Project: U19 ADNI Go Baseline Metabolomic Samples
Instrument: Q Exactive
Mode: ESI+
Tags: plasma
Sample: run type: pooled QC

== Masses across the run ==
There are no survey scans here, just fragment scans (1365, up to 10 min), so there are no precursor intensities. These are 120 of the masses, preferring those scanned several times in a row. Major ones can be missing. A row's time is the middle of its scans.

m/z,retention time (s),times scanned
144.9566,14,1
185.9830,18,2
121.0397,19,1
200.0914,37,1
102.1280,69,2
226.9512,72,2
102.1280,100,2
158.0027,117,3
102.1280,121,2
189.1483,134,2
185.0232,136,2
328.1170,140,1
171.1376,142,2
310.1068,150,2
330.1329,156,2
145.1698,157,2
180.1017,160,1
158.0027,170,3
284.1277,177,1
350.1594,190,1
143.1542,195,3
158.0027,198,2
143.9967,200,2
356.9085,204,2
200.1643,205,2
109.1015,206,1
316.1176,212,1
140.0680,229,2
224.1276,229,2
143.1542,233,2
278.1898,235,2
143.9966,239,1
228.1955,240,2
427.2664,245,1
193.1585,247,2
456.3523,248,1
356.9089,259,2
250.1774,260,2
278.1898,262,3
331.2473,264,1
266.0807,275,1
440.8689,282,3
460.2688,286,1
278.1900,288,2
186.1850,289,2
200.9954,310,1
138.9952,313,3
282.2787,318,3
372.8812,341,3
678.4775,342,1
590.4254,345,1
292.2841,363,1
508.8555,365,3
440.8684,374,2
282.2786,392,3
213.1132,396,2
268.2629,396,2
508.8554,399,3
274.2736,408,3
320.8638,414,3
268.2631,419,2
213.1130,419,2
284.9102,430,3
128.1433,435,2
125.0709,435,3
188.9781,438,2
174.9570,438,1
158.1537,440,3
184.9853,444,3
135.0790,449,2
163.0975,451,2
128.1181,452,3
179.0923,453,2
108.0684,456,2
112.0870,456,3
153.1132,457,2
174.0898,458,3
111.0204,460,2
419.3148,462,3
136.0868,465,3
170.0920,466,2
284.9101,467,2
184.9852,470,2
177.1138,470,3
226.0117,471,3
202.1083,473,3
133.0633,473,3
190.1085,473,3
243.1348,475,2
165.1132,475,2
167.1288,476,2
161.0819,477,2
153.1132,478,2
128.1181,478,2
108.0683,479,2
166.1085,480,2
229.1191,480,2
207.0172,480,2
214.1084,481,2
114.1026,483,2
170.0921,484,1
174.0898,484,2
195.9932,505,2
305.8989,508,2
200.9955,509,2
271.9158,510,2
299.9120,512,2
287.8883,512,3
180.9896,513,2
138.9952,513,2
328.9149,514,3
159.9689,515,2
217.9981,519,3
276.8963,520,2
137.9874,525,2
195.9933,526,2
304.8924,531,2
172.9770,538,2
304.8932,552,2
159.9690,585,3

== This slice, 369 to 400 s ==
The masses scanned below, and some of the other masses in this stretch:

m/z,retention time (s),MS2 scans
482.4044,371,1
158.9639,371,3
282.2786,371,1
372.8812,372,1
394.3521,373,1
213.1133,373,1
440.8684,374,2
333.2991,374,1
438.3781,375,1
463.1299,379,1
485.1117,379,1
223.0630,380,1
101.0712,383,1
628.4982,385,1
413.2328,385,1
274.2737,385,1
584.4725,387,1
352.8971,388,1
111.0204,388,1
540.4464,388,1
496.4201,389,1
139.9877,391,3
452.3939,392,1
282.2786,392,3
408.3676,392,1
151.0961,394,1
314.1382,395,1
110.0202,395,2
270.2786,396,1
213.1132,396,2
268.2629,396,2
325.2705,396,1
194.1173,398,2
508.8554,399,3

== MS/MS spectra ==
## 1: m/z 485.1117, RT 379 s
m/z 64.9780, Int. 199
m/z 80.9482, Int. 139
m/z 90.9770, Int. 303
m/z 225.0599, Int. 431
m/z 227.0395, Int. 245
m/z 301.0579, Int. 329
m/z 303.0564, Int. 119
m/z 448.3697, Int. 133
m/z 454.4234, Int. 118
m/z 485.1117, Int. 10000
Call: Ion formula probably C23H21F3N2NaO3S+. Another ion of the same compound would help confirm this.
Fragment ions: 227.0395 C11H6F2N2Na+; 485.1117 C23H21F3N2NaO3S+ precursor

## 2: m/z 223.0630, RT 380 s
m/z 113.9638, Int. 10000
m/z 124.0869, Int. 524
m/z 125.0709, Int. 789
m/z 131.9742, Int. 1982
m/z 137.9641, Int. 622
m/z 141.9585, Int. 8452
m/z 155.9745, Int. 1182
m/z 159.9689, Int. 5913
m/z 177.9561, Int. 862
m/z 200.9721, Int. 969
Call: Reads as inorganic or metal-containing ion.

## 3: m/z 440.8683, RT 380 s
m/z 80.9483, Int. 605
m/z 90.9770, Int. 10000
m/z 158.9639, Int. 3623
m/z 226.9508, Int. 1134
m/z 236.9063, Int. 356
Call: Reads as inorganic or metal-containing ion.

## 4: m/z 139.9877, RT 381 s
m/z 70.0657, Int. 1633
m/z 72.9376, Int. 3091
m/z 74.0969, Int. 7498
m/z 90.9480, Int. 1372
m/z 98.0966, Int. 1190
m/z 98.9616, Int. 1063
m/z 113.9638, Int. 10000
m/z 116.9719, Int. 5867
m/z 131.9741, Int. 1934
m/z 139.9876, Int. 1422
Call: Reads as inorganic or metal-containing ion. A better scan would help confirm this.

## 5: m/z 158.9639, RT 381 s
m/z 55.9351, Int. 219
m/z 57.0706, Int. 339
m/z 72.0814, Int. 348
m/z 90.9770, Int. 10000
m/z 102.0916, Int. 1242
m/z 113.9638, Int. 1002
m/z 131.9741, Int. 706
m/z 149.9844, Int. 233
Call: Reads as salt cluster ion.

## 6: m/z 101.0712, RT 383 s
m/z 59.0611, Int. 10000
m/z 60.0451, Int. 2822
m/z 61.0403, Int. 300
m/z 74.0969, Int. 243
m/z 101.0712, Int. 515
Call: Likely formula C4H8N2O ([M+H]+, ion C4H9N2O+). Likely class: Carboxylic acids and derivatives.
Structure candidates for C4H8N2O [M+H]+, most likely first: N-(1-aminoethylidene)acetamide, CC(=O)N=C(C)N, p=0.20; N-(methyliminomethyl)acetamide, CN=CNC(C)=O, p=0.05; none of these, p=0.75
Fragment ions: 59.0611 C2H7N2+ (loss of C2H2O); 60.0451 C2H6NO+ (loss of C2H3N); 101.0712 C4H9N2O+ precursor

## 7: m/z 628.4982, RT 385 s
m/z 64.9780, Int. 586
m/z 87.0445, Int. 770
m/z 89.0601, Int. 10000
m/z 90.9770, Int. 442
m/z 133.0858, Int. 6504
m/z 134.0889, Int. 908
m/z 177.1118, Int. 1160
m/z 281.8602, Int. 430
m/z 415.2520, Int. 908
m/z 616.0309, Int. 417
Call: Ion formula probably C32H70NO10+. This spectrum alone may not be enough to confirm it.
Fragment ions: 87.0445 C4H7O2+; 89.0601 C4H9O2+; 133.0858 C6H13O3+; 177.1118 C8H17O4+

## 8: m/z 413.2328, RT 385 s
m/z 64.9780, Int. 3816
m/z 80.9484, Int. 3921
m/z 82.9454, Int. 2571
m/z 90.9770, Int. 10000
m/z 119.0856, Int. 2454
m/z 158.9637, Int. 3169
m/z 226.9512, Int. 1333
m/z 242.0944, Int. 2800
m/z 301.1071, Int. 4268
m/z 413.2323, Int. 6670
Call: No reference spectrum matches. No confident formula.

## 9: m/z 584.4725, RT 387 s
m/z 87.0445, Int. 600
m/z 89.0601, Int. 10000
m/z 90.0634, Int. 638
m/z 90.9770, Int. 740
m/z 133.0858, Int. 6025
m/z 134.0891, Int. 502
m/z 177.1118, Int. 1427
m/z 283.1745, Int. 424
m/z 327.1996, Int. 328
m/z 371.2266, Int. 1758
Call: Tentatively CCCCCCCCCCCCCCOCCOCCOCCOCCOCCOCCOCCOCCO or a related isomer (C30H62O9, [M+NH4]+). Likely class: Organooxygen compounds.
Fragment ions: 87.0445 C4H7O2+; 89.0601 C4H9O2+; 133.0858 C6H13O3+; 177.1118 C8H17O4+; 283.1745 C12H27O7+; 371.2266 C16H35O9+

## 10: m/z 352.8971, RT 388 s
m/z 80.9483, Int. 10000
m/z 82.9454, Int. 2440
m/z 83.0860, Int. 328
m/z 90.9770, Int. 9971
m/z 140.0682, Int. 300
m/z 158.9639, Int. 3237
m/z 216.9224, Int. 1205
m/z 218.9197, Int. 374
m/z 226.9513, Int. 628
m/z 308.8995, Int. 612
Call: Reads as inorganic or metal-containing ion.

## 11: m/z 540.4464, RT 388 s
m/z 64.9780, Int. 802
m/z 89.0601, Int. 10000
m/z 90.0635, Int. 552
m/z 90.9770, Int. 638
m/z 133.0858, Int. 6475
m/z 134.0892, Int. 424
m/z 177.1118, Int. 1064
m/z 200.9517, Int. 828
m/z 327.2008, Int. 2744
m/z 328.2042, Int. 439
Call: Tentatively CCCCCCCCCCCCCCOCCOCCOCCOCCOCCOCCOCCO or a related isomer (C28H58O8, [M+NH4]+).
Fragment ions: 327.2008 C14H31O8+

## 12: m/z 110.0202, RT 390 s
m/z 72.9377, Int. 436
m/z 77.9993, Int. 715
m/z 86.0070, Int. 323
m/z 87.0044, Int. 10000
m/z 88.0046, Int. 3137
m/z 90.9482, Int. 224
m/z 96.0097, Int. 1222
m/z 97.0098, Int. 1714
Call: Reads as inorganic or metal-containing ion. A better scan would help confirm this.

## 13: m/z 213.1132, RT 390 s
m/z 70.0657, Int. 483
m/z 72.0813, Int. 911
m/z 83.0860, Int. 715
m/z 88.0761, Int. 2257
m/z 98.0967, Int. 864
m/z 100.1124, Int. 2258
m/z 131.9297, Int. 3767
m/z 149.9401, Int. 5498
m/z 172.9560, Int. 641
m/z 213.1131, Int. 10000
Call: Reads as inorganic or metal-containing ion. A better scan would help confirm this.

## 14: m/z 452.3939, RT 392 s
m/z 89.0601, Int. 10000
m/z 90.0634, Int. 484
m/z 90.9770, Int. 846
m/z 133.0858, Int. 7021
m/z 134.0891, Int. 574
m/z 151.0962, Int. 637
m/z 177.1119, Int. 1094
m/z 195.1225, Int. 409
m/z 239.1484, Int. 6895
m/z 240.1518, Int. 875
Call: [M+NH4]+ of C24H50O6; probably CCCCCCCCCCCCCCOCCOCCOCCOCCOCCO or a near isomer.
Fragment ions: 151.0962 C6H15O4+; 195.1225 C8H19O5+; 239.1484 C10H23O6+

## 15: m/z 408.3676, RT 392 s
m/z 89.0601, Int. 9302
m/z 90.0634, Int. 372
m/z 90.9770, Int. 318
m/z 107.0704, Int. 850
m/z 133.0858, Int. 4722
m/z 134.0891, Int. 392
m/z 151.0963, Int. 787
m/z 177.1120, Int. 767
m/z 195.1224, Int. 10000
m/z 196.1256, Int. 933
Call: Tentatively 2-[2-[2-(2-tetradecoxyethoxy)ethoxy]ethoxy]ethanol, CCCCCCCCCCCCCCOCCOCCOCCOCCO or a related isomer (C22H46O5, [M+NH4]+).
Fragment ions: 107.0704 C4H11O3+; 151.0963 C6H15O4+; 195.1224 C8H19O5+

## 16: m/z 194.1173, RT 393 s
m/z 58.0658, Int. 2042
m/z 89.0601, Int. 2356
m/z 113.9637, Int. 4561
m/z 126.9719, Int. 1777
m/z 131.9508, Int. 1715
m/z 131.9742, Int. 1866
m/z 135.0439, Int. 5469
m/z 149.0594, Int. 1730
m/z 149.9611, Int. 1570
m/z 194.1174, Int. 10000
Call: Ion formula C11H16NO2+; adduct and structure open. A better scan would help confirm this.

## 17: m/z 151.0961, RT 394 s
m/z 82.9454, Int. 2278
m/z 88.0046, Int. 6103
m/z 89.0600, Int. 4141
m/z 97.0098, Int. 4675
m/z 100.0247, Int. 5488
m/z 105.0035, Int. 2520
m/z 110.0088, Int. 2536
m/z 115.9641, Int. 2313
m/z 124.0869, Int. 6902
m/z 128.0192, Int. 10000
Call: Ion formula probably C6H15O4+. Some main peaks are unassigned, so the spectrum may be mixed.

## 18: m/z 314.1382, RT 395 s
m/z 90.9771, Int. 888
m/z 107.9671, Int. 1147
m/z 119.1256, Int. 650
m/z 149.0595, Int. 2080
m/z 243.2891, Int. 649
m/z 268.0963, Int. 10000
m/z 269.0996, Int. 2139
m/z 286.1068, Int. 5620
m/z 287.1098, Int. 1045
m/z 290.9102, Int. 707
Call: Tentatively Coumarin 314, CCOC(=O)c1cc2cc3c4c(c2oc1=O)CCCN4CCC3 (C18H19NO4, [M+H]+). A better scan would help confirm this.
Structure candidates for C18H19NO4 [M+H]+, most likely first: Coumarin 314, CCOC(=O)c1cc2cc3c4c(c2oc1=O)CCCN4CCC3, p=0.52; none of these, p=0.48
Fragment ions: 149.0595 C9H9O2+ (loss of C9H11NO2); 268.0963 C16H14NO3+ (loss of C2H6O); 286.1068 C16H16NO4+ (loss of C2H4)

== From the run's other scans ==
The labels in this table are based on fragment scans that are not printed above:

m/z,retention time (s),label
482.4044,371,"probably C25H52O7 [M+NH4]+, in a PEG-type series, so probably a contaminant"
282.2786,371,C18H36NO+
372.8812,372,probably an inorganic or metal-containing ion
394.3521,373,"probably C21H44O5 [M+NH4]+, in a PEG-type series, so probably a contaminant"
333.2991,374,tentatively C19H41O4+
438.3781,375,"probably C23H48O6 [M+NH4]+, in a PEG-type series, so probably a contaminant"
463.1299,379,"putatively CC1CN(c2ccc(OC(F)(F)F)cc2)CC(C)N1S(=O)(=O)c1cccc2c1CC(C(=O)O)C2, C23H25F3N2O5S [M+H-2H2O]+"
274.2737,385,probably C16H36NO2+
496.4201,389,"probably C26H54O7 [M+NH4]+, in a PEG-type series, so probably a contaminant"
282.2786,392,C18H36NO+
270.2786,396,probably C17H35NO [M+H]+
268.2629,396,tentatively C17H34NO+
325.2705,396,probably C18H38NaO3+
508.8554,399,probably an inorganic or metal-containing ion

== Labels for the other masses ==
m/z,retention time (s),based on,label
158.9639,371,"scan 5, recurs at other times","probably a salt cluster ion (perhaps background, or a peak's tail)"
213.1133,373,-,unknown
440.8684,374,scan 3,probably an inorganic or metal-containing ion
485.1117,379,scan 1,tentatively C23H21F3N2NaO3S+
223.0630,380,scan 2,probably an inorganic or metal-containing ion
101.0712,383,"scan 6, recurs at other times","probably C4H8N2O [M+H]+ (perhaps background, or a peak's tail)"
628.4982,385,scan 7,"tentatively C32H70NO10+, in a PEG-type series, so probably a contaminant"
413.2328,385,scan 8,unknown
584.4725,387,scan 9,"tentatively CCCCCCCCCCCCCCOCCOCCOCCOCCOCCOCCOCCOCCO or an isomer, C30H62O9 [M+NH4]+, usually a lab contaminant"
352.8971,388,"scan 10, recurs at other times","probably an inorganic or metal-containing ion (perhaps background, or a peak's tail)"
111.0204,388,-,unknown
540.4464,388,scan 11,"tentatively CCCCCCCCCCCCCCOCCOCCOCCOCCOCCOCCOCCO or an isomer, C28H58O8 [M+NH4]+, usually a lab contaminant"
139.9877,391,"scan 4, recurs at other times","probably an inorganic or metal-containing ion (perhaps background, or a peak's tail)"
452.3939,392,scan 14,"likely CCCCCCCCCCCCCCOCCOCCOCCOCCOCCO or an isomer, C24H50O6 [M+NH4]+, usually a lab contaminant"
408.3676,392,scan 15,"tentatively 2-[2-[2-(2-tetradecoxyethoxy)ethoxy]ethoxy]ethanol or an isomer, C22H46O5 [M+NH4]+, usually a lab contaminant"
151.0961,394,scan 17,tentatively C6H15O4+ (the spectrum may be mixed)
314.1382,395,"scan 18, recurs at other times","tentatively Coumarin 314, C18H19NO4 [M+H]+, usually a lab contaminant (perhaps background, or a peak's tail)"
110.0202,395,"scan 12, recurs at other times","probably an inorganic or metal-containing ion (perhaps background, or a peak's tail)"
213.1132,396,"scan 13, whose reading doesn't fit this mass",unknown
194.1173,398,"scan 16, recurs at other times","probably C11H16NO2+ (perhaps background, or a peak's tail)"